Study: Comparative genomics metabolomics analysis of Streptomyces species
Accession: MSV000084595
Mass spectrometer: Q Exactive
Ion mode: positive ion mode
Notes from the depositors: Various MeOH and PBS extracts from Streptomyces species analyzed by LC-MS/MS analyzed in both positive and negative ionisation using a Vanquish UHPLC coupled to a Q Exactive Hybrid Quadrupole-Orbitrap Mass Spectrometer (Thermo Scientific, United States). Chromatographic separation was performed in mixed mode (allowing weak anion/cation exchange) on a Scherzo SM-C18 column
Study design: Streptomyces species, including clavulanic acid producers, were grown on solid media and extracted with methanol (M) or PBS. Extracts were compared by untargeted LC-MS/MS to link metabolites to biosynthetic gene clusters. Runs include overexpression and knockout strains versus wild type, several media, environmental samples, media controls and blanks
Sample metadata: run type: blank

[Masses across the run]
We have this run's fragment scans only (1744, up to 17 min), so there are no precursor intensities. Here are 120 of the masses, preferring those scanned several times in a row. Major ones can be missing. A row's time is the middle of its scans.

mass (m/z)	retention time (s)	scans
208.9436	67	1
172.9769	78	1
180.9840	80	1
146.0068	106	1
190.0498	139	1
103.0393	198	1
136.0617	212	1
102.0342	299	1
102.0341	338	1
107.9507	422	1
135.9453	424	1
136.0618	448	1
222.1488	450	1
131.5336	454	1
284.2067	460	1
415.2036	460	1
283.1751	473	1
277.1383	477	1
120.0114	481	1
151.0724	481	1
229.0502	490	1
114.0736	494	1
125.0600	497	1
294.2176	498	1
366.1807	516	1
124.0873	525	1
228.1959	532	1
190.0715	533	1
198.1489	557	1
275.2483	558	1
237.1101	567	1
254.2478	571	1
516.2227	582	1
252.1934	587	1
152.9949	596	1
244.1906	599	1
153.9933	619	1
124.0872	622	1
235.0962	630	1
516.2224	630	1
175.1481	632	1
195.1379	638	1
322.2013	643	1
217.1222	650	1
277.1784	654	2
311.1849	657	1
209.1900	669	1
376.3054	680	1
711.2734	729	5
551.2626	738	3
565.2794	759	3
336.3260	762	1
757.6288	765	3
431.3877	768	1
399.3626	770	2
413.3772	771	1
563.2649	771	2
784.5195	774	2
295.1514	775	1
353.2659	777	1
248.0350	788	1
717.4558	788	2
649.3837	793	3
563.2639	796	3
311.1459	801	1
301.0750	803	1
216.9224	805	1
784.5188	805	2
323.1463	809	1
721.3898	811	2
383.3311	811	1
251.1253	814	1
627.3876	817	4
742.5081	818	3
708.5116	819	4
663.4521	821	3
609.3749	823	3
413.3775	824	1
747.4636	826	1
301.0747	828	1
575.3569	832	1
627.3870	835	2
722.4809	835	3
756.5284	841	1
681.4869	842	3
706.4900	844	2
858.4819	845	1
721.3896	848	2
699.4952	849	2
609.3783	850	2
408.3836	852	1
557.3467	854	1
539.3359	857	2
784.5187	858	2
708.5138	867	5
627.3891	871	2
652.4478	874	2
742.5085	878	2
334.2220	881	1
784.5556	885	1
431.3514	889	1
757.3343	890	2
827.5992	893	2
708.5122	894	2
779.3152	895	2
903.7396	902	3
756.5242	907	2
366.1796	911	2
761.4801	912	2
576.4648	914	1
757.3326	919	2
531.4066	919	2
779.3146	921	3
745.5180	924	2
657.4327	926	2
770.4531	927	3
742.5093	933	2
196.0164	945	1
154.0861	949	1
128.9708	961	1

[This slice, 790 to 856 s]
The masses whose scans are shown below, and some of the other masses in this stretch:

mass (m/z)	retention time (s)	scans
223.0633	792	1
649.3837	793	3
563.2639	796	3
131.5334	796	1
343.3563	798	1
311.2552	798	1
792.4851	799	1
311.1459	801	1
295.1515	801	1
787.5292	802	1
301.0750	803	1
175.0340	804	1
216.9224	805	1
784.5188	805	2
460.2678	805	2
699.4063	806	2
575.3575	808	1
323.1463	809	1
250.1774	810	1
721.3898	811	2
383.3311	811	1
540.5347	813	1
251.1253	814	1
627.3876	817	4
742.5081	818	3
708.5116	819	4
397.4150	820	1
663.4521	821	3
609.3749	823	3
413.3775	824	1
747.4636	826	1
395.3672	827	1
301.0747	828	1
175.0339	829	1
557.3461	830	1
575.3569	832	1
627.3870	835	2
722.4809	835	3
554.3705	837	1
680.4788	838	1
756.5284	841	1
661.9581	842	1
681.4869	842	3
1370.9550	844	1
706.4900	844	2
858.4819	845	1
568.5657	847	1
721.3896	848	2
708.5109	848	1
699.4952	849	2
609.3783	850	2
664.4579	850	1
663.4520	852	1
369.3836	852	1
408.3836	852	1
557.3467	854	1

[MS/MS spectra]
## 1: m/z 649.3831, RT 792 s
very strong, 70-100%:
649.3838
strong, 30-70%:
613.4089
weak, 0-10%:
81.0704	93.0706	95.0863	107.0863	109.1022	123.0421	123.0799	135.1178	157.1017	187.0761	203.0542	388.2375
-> Neutral losses: HCl to 613.4089. Small ions: 157.1017 C12H13+, 81.0704 C6H9+.

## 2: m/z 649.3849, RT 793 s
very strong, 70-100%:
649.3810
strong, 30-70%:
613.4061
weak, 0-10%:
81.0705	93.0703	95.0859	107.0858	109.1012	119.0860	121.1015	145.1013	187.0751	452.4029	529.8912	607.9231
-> Small ions: 145.1013 C11H13+, 121.1015 C9H13+, 119.0860 C9H11+, 109.1012 C8H13+, 107.0858 C8H11+, 95.0859 C7H11+, 93.0703 C7H9+, 81.0705 C6H9+.

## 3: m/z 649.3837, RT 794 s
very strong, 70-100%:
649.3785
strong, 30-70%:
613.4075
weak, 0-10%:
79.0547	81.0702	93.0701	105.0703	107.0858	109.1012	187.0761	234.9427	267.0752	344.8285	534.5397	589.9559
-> Neutral losses: HCl to 613.4075. Small ions: 109.1012 C8H13+, 107.0858 C8H11+, 105.0703 C8H9+, 93.0701 C7H9+, 81.0702 C6H9+, 79.0547 C6H7+.

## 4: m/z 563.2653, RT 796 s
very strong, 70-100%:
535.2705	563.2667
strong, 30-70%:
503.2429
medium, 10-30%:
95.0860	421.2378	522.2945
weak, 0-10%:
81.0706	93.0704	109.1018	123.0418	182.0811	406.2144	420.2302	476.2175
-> Ion formula probably C34H35N4O4+.
Peak formulas, by exact mass:
  563.2667: C34H35N4O4+ precursor
  535.2705: C33H35N4O3+ (CO lost)
  182.0811: C9H12NO3+
  109.1018: C8H13+
  95.0860: C7H11+
  93.0704: C7H9+
  81.0706: C6H9+
Ranked candidates for C34H34N4O4 [M+H]+:
  C=CC1=C(C)c2cc3[nH]c(cc4nc(cc5[nH]c(cc1n2)c(C)c5CCC(=O)O)C(CCOC=O)=C4C)c(C)c3C=C: 0.20
  not listed: 0.80

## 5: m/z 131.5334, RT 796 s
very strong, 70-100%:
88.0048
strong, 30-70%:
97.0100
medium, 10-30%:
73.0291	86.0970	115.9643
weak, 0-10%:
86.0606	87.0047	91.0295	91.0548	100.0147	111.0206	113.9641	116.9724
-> No annotation.

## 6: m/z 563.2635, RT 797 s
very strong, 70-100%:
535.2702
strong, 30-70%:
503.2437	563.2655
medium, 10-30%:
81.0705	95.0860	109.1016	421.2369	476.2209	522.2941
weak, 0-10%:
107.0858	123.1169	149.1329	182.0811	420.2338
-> Ion formula probably C34H35N4O4+.
Peak formulas, by exact mass:
  563.2655: C34H35N4O4+ precursor
  535.2702: C33H35N4O3+ (CO lost)
  503.2437: C32H31N4O2+ (C2H4O2 lost)
  476.2209: C30H28N4O2+•
  420.2338: C30H30NO+ (C4H5N3O3 lost)
  182.0811: C9H12NO3+
  149.1329: C11H17+
  123.1169: C9H15+
  109.1016: C8H13+
  107.0858: C8H11+
  95.0860: C7H11+
  81.0705: C6H9+
Ranked candidates for C34H34N4O4 [M+H]+:
  C=CC1=C(C)c2cc3[nH]c(cc4nc(cc5[nH]c(cc1n2)c(C)c5CCC(=O)O)C(CCOC=O)=C4C)c(C)c3C=C: 0.20
  not listed: 0.80

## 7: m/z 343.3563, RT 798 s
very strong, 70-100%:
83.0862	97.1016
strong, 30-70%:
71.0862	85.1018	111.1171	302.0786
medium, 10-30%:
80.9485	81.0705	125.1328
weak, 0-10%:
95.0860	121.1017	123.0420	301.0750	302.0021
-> Likely formula C22H46O2 ([M+H]+, ion C22H47O2+). Likely class: Fatty Acyls.
Peak formulas, by exact mass:
  125.1328: C9H17+
  111.1171: C8H15+
  97.1016: C7H13+
  95.0860: C7H11+
  85.1018: C6H13+
  83.0862: C6H11+
  81.0705: C6H9+
  71.0862: C5H11+

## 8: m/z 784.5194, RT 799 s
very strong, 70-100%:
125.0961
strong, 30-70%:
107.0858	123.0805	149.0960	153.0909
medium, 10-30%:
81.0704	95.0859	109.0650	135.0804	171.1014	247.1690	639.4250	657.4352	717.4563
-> Tentatively COC1CC(CC2CCC(C)C(C(C)C(=O)O)O2)OC2(OC(C)(C3CCC(C)(C4OC(C5OC(O)(COC(C)=O)C(C)CC5C)CC4C)O3)CC2C)C1C or a related isomer (C42H70O12, [M+NH4]+).
Peak formulas, by exact mass:
  639.4250: C39H59O7+
  247.1690: C16H23O2+
  171.1014: C9H15O3+
  153.0909: C9H13O2+
  149.0960: C10H13O+
  135.0804: C9H11O+
  125.0961: C8H13O+
  123.0805: C8H11O+
  109.0650: C7H9O+
  107.0858: C8H11+
  95.0859: C7H11+
  81.0704: C6H9+
Ranked candidates for C42H70O12 [M+NH4]+:
  COC1CC(CC2CCC(C)C(C(C)C(=O)O)O2)OC2(OC(C)(C3CCC(C)(C4OC(C5OC(O)(COC(C)=O)C(C)CC5C)CC4C)O3)CC2C)C1C: 0.39
  not listed: 0.61

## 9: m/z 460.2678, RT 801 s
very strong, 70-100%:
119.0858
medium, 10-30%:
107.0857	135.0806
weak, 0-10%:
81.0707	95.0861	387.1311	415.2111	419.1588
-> Small ions: 135.0806 C9H11O+, 119.0858 C9H11+, 107.0857 C8H11+. Tentative formulas, best first: C26H38NO6+, score 0.12. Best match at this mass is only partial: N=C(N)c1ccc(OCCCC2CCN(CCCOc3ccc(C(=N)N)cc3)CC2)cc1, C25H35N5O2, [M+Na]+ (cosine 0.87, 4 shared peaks).

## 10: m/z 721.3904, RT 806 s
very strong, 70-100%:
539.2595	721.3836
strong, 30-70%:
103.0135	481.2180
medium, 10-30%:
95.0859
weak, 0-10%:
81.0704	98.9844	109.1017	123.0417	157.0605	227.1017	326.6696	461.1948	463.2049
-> Small ions: 109.1017 C8H13+, 95.0859 C7H11+, 81.0704 C6H9+.

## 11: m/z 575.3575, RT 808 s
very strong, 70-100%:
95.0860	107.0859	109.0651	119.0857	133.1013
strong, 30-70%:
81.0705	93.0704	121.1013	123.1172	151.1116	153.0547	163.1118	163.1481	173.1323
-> Likely formula C33H50O8 ([M+H]+, ion C33H51O8+).
Peak formulas, by exact mass:
  173.1323: C13H17+
  163.1481: C12H19+
  163.1118: C11H15O+
  153.0547: C8H9O3+
  151.1116: C10H15O+
  133.1013: C10H13+
  123.1172: C9H15+
  121.1013: C9H13+
  119.0857: C9H11+
  109.0651: C7H9O+
  107.0859: C8H11+
  95.0860: C7H11+
  93.0704: C7H9+
  81.0705: C6H9+

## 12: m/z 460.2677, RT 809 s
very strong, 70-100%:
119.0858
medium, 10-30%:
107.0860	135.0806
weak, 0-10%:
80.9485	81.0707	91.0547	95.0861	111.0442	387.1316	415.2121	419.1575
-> Level 4: C25H35N5O2 | [M+Na]+.
Peak formulas, by exact mass:
  415.2121: C23H28N4NaO2+ (C2H7N lost)
  135.0806: C9H11O+
  119.0858: C9H11+
  107.0860: C8H11+
  95.0861: C7H11+
  91.0547: C7H7+

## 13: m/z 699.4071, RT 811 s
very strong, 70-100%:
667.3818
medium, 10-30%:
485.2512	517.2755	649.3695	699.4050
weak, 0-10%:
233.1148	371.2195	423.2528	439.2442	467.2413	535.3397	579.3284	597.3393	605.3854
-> Likely formula C38H60O10 ([M+Na]+, ion C38H60NaO10+).
Peak formulas, by exact mass:
  699.4050: C38H60NaO10+ precursor
  667.3818: C37H56NaO9+ (CH4O lost)
  597.3393: C33H50NaO8+ (C5H10O2 lost)
  535.3397: C32H48NaO5+ (C6H12O5 lost)
  485.2512: C26H38NaO7+
  467.2413: C26H36NaO6+
  423.2528: C27H35O4+
  233.1148: C12H18NaO3+

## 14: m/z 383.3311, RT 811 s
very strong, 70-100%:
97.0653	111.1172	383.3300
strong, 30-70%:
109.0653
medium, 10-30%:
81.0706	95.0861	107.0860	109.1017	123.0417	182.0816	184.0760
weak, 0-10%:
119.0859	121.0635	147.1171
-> Ion formula C27H43O+; adduct and structure open.
Peak formulas, by exact mass:
  383.3300: C27H43O+ precursor
  147.1171: C11H15+
  119.0859: C9H11+
  111.1172: C8H15+
  109.1017: C8H13+
  109.0653: C7H9O+
  107.0860: C8H11+
  97.0653: C6H9O+
  95.0861: C7H11+
  81.0706: C6H9+

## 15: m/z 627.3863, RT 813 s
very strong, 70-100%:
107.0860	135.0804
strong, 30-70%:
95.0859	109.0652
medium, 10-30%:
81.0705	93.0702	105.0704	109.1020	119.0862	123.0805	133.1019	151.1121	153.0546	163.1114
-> Level 3: related to the [M+H]+ ion of carbenoxolone, CC1(C(=O)O)CCC2(C)CCC3(C)C(=CC(=O)C4C5(C)CCC(OC(=O)CCC(=O)O)C(C)(C)C5CCC43C)C2C1, with +C3H4O (+56.0262 Da). Ion C37H55O8+, neutral C37H54O8. The link is tentative.
Peak formulas, by exact mass:
  163.1114: C11H15O+
  151.1121: C10H15O+
  135.0804: C9H11O+
  133.1019: C10H13+
  123.0805: C8H11O+
  119.0862: C9H11+
  109.1020: C8H13+
  109.0652: C7H9O+
  107.0860: C8H11+
  105.0704: C8H9+
  95.0859: C7H11+
  93.0702: C7H9+
  81.0705: C6H9+

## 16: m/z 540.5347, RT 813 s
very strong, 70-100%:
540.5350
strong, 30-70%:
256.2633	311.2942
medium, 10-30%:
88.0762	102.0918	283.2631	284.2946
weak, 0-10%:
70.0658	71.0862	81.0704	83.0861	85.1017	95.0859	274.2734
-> Ion formula C34H70NO3+; adduct and structure open.
Peak formulas, by exact mass:
  540.5350: C34H70NO3+ precursor
  311.2942: C20H39O2+
  284.2946: C18H38NO+
  283.2631: C18H35O2+
  256.2633: C16H34NO+
  102.0918: C5H12NO+
  95.0859: C7H11+
  88.0762: C4H10NO+
  85.1017: C6H13+
  83.0861: C6H11+
  81.0704: C6H9+
  71.0862: C5H11+
  70.0658: C4H8N+

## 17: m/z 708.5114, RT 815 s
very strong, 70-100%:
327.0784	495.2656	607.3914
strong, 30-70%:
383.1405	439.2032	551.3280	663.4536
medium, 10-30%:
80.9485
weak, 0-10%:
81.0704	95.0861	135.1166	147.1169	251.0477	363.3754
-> Small ions: 147.1169 C11H15+, 95.0861 C7H11+. Tentative formulas, best first: C44H71NO4P+, score 0.11.

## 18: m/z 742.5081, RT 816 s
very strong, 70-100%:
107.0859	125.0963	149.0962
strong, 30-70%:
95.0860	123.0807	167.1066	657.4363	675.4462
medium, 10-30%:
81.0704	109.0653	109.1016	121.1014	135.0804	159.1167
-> [M+NH4]+ of C40H68O11; best candidate, uncertain: Nigericin, COC1CC(CC2CCC(C)C(C(C)C(=O)O)O2)OC2(OC(C)(C3CCC(C)(C4OC(C5OC(O)(CO)C(C)CC5C)CC4C)O3)CC2C)C1C.
Peak formulas, by exact mass:
  675.4462: C39H63O9+
  657.4363: C39H61O8+
  167.1066: C10H15O2+
  159.1167: C12H15+
  149.0962: C10H13O+
  135.0804: C9H11O+
  125.0963: C8H13O+
  123.0807: C8H11O+
  121.1014: C9H13+
  109.1016: C8H13+
  109.0653: C7H9O+
  107.0859: C8H11+
  95.0860: C7H11+
  81.0704: C6H9+
Ranked candidates for C40H68O11 [M+NH4]+:
  Nigericin, COC1CC(CC2CCC(C)C(C(C)C(=O)O)O2)OC2(OC(C)(C3CCC(C)(C4OC(C5OC(O)(CO)C(C)CC5C)CC4C)O3)CC2C)C1C: 0.52
  Abierixin, COC1CC(CC(O)CCC(C)C=C(C)C(=O)O)OC2(OC(C)(C3CCC(C)(C4OC(C5OC(O)(CO)C(C)CC5C)CC4C)O3)CC2C)C1C: 0.12
  CC1CC(C)C(O)(CO)OC1C1CC(C)C(C2(C)CCC(C3(C)CC(C)C4(OC(CC5CCC(C)C(C(C)C(=O)O)O5)CC(CO)C4C)O3)O2)O1: 0.04
  not listed: 0.32

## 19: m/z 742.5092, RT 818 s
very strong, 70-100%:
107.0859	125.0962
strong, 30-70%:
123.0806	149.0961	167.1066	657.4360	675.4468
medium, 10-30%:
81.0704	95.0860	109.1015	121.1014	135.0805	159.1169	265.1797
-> [M+NH4]+ of C40H68O11; best candidate, uncertain: Nigericin, COC1CC(CC2CCC(C)C(C(C)C(=O)O)O2)OC2(OC(C)(C3CCC(C)(C4OC(C5OC(O)(CO)C(C)CC5C)CC4C)O3)CC2C)C1C.
Peak formulas, by exact mass:
  675.4468: C39H63O9+
  657.4360: C39H61O8+
  265.1797: C16H25O3+
  167.1066: C10H15O2+
  159.1169: C12H15+
  149.0961: C10H13O+
  135.0805: C9H11O+
  125.0962: C8H13O+
  123.0806: C8H11O+
  121.1014: C9H13+
  109.1015: C8H13+
  107.0859: C8H11+
  95.0860: C7H11+
  81.0704: C6H9+
Ranked candidates for C40H68O11 [M+NH4]+:
  Nigericin, COC1CC(CC2CCC(C)C(C(C)C(=O)O)O2)OC2(OC(C)(C3CCC(C)(C4OC(C5OC(O)(CO)C(C)CC5C)CC4C)O3)CC2C)C1C: 0.52
  Abierixin, COC1CC(CC(O)CCC(C)C=C(C)C(=O)O)OC2(OC(C)(C3CCC(C)(C4OC(C5OC(O)(CO)C(C)CC5C)CC4C)O3)CC2C)C1C: 0.12
  CC1CC(C)C(O)(CO)OC1C1CC(C)C(C2(C)CCC(C3(C)CC(C)C4(OC(CC5CCC(C)C(C(C)C(=O)O)O5)CC(CO)C4C)O3)O2)O1: 0.04
  not listed: 0.32

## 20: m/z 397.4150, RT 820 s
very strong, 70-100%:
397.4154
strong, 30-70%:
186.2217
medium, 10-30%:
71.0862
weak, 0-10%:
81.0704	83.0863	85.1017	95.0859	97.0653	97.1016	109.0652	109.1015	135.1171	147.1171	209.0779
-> Likely formula C25H52N2O ([M+H]+, ion C25H53N2O+).
Peak formulas, by exact mass:
  397.4154: C25H53N2O+ precursor
  186.2217: C12H28N+
  109.1015: C8H13+
  109.0652: C7H9O+
  97.1016: C7H13+
  97.0653: C6H9O+
  95.0859: C7H11+
  85.1017: C6H13+
  83.0863: C6H11+
  81.0704: C6H9+
  71.0862: C5H11+
Ranked candidates for C25H52N2O [M+H]+:
  1,3-didodecylurea, CCCCCCCCCCCCNC(=O)NCCCCCCCCCCCC: 0.20
  not listed: 0.80

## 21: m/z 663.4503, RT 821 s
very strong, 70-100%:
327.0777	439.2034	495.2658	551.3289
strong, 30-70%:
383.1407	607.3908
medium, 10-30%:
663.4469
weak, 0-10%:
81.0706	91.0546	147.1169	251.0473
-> Neutral losses: C4H8 to 607.3908. Small ions: 147.1169 C11H15+.

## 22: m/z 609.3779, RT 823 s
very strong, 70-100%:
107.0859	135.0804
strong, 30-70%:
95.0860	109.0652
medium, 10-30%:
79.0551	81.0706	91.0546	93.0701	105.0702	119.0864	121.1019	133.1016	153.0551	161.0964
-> Small ions: 153.0551 C8H9O3+, 135.0804 C9H11O+, 133.1016 C10H13+, 109.0652 C7H9O+, 107.0859 C8H11+, 105.0702 C8H9+, 95.0860 C7H11+, 93.0701 C7H9+, 91.0546 C7H7+. Often a marker: 91.0546 (benzyl or tropylium); isomers are possible.

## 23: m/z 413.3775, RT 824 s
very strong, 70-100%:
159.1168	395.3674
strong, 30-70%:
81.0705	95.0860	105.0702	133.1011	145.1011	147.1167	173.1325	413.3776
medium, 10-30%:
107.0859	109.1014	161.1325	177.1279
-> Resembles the [M+H-H2O]+ spectrum of 7alpha-Hydroxycholesterol (CC(C)CCCC(C)C1CCC2C3C(O)C=C4CC(O)CCC4(C)C3CCC12C, m/z 385.3465); the precursor differs by +C2H4. That gives C29H49O+.
Peak formulas, by exact mass:
  413.3776: C29H49O+ precursor
  395.3674: C29H47+ (H2O lost)
  177.1279: C12H17O+
  173.1325: C13H17+
  161.1325: C12H17+
  159.1168: C12H15+
  147.1167: C11H15+
  145.1011: C11H13+
  133.1011: C10H13+
  109.1014: C8H13+
  107.0859: C8H11+
  105.0702: C8H9+
  95.0860: C7H11+
  81.0705: C6H9+

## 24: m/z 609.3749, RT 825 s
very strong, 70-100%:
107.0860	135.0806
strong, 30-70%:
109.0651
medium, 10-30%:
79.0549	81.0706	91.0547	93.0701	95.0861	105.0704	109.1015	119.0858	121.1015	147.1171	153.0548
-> Small ions: 153.0548 C8H9O3+, 147.1171 C11H15+, 135.0806 C9H11O+, 121.1015 C9H13+, 119.0858 C9H11+, 109.1015 C8H13+, 109.0651 C7H9O+, 107.0860 C8H11+, 105.0704 C8H9+, 95.0861 C7H11+, 93.0701 C7H9+, 91.0547 C7H7+. Often a marker: 91.0547 (benzyl or tropylium); isomers are possible. Tentative formulas, best first: C32H53N2O9+, score 0.18; C35H54NaO7+, score 0.10.

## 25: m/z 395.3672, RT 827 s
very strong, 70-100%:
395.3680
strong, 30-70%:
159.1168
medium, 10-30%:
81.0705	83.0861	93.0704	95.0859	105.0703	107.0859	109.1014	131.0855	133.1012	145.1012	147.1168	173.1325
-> Likely formula C29H50O2 ([M+H-2H2O]+, ion C29H47+).
Peak formulas, by exact mass:
  395.3680: C29H47+ precursor
  173.1325: C13H17+
  159.1168: C12H15+
  147.1168: C11H15+
  145.1012: C11H13+
  133.1012: C10H13+
  131.0855: C10H11+
  109.1014: C8H13+
  107.0859: C8H11+
  105.0703: C8H9+
  95.0859: C7H11+
  93.0704: C7H9+
  83.0861: C6H11+
  81.0705: C6H9+

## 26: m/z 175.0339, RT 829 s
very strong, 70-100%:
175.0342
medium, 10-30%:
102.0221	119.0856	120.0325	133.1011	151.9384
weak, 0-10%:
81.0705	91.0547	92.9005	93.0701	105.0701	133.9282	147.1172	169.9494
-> Unassigned.

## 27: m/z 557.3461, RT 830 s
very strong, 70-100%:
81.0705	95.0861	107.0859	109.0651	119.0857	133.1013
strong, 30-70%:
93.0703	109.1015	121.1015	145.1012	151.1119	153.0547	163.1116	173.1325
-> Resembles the [M+H]+ spectrum of 11-Keto-beta-boswellic acid (CC1CCC2(C)CCC3(C)C(=CC(=O)C4C5(C)CCC(O)C(C)(C(=O)O)C5CCC43C)C2C1C, m/z 471.3469); the precursor differs by +C3H2O3. So [M+H]+ of C33H48O7. The scaffold is a hypothesis.
Peak formulas, by exact mass:
  173.1325: C13H17+
  163.1116: C11H15O+
  153.0547: C8H9O3+
  151.1119: C10H15O+
  145.1012: C11H13+
  133.1013: C10H13+
  121.1015: C9H13+
  119.0857: C9H11+
  109.1015: C8H13+
  109.0651: C7H9O+
  107.0859: C8H11+
  95.0861: C7H11+
  93.0703: C7H9+
  81.0705: C6H9+

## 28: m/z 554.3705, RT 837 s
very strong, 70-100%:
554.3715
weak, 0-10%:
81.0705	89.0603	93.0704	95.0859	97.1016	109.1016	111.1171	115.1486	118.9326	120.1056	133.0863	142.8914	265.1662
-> Likely siloxane background ion. This scan alone may not settle the call.

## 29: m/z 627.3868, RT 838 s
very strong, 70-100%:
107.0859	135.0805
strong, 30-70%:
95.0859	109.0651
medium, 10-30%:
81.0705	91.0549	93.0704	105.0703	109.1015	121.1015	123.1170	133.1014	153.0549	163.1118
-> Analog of carbenoxolone (CC1(C(=O)O)CCC2(C)CCC3(C)C(=CC(=O)C4C5(C)CCC(OC(=O)CCC(=O)O)C(C)(C)C5CCC43C)C2C1); mass difference +56.0262, +C3H4O. Ion C37H55O8+, neutral C37H54O8. The link is tentative.
Peak formulas, by exact mass:
  163.1118: C11H15O+
  135.0805: C9H11O+
  133.1014: C10H13+
  123.1170: C9H15+
  121.1015: C9H13+
  109.1015: C8H13+
  109.0651: C7H9O+
  107.0859: C8H11+
  105.0703: C8H9+
  95.0859: C7H11+
  93.0704: C7H9+
  91.0549: C7H7+
  81.0705: C6H9+

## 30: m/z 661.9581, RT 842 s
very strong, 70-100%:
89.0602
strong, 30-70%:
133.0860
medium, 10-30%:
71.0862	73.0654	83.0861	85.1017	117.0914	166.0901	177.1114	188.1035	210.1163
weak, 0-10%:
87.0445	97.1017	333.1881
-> Small ions: 133.0860 C6H13O3+, 117.0914 C6H13O2+, 97.1017 C7H13+, 89.0602 C4H9O2+, 87.0445 C4H7O2+, 85.1017 C6H13+, 83.0861 C6H11+, 73.0654 C4H9O+. Often a marker: 133.0860 (polyethylene glycol unit), 89.0602 (polyethylene glycol unit); isomers are possible.

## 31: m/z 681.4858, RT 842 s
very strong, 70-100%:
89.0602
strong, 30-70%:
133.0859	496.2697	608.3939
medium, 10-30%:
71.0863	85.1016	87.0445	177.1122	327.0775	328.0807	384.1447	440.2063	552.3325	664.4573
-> Small ions: 133.0859 C6H13O3+, 89.0602 C4H9O2+, 87.0445 C4H7O2+, 85.1016 C6H13+. Often a marker: 133.0859 (polyethylene glycol unit), 89.0602 (polyethylene glycol unit); isomers are possible.

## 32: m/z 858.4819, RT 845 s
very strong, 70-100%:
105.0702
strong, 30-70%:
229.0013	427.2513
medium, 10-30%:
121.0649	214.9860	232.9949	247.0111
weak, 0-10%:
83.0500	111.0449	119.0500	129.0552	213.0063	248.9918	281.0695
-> Small ions: 129.0552 C6H9O3+, 121.0649 C8H9O+, 105.0702 C8H9+.

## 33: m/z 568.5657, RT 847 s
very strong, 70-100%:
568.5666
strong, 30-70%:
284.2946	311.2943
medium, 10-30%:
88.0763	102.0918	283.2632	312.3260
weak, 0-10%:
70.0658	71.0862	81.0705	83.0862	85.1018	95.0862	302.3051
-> Ion formula C36H74NO3+; adduct and structure open.
Peak formulas, by exact mass:
  568.5666: C36H74NO3+ precursor
  312.3260: C20H42NO+
  311.2943: C20H39O2+
  302.3051: C18H40NO2+
  284.2946: C18H38NO+
  283.2632: C18H35O2+
  95.0862: C7H11+
  85.1018: C6H13+
  83.0862: C6H11+
  81.0705: C6H9+
  71.0862: C5H11+

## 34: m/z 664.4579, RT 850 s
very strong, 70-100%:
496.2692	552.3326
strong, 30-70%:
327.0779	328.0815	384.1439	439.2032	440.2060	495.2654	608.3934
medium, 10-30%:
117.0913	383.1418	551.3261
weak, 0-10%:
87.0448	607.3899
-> Ion formula probably C42H64O4P+. What was isolated is the M+1 isotope of that ion.

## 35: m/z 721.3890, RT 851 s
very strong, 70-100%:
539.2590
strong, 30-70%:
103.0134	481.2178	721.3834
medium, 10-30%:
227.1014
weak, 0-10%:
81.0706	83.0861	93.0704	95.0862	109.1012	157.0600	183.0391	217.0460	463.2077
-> Small ions: 109.1012 C8H13+, 95.0862 C7H11+, 93.0704 C7H9+, 83.0861 C6H11+.

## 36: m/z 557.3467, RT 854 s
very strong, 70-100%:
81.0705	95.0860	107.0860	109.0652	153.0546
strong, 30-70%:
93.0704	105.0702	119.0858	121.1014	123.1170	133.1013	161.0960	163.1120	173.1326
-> Likely formula C33H48O7 ([M+H]+, ion C33H49O7+).
Peak formulas, by exact mass:
  173.1326: C13H17+
  163.1120: C11H15O+
  161.0960: C11H13O+
  153.0546: C8H9O3+
  133.1013: C10H13+
  123.1170: C9H15+
  121.1014: C9H13+
  119.0858: C9H11+
  109.0652: C7H9O+
  107.0860: C8H11+
  105.0702: C8H9+
  95.0860: C7H11+
  93.0704: C7H9+
  81.0705: C6H9+
Ranked candidates for C33H48O7 [M+H]+:
  Kazusamycin, CCC(C=CC1OC(=O)C=CC1C)=CC(C)CC=CC(C)=CC(CO)C(=O)C(C)C(O)C(C)CC(C)=CC(=O)O: 0.10
  not listed: 0.90

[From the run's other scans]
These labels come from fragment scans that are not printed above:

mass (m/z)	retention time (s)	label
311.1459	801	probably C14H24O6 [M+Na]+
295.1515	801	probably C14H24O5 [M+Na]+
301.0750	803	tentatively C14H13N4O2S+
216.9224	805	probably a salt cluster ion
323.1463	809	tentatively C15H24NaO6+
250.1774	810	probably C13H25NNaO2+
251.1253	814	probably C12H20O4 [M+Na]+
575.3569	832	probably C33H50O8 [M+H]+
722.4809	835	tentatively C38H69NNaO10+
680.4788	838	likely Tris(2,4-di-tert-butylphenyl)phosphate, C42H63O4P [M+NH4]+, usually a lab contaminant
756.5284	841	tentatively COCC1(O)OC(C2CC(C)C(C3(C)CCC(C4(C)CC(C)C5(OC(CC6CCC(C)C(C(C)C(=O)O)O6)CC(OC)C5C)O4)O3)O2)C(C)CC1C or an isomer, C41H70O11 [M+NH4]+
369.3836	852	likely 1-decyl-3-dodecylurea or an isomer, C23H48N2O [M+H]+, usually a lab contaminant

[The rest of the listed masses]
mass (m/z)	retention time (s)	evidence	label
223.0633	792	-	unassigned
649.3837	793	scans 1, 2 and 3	unassigned
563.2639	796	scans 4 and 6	tentatively C34H35N4O4+
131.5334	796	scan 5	unassigned
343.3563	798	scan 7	probably C22H46O2 [M+H]+
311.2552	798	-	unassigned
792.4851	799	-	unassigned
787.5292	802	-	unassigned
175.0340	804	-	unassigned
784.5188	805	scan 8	tentatively COC1CC(CC2CCC(C)C(C(C)C(=O)O)O2)OC2(OC(C)(C3CCC(C)(C4OC(C5OC(O)(COC(C)=O)C(C)CC5C)CC4C)O3)CC2C)C1C or an isomer, C42H70O12 [M+NH4]+
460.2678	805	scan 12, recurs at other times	probably C25H35N5O2 [M+Na]+ (perhaps background, or a peak's tail)
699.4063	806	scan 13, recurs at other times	probably C38H60O10 [M+Na]+ (perhaps background, or a peak's tail)
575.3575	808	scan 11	probably C33H50O8 [M+H]+
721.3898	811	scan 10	unassigned
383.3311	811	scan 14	C27H43O+
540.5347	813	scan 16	C34H70NO3+
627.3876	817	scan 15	probably C37H54O8 [M+H]+
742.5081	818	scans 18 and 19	tentatively Nigericin, C40H68O11 [M+NH4]+
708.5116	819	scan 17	unassigned
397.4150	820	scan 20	probably C25H52N2O [M+H]+
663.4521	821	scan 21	unassigned
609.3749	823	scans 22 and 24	unassigned
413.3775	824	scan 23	C29H49O+
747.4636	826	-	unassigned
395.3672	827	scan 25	probably C29H50O2 [M+H-2H2O]+
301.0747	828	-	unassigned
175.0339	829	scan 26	unassigned
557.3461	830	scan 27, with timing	probably [M+H-H2O]+ of the molecule that gives 575.3569 (C33H50O8)
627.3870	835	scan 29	C37H55O8+
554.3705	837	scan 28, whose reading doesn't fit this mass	unassigned
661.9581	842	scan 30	unassigned
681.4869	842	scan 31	unassigned
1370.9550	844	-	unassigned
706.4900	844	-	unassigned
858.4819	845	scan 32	unassigned
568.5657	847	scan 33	C36H74NO3+
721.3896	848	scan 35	unassigned
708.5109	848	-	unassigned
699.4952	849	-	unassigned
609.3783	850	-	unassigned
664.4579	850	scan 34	perhaps an isotope peak of C42H64O4P+
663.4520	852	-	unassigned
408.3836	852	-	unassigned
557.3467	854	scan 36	probably C33H48O7 [M+H]+

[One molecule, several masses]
- At 832 s, 2 masses probably come from one molecule, C33H50O8: 575.3569 [M+H]+ and 557.3461 [M+H-H2O]+.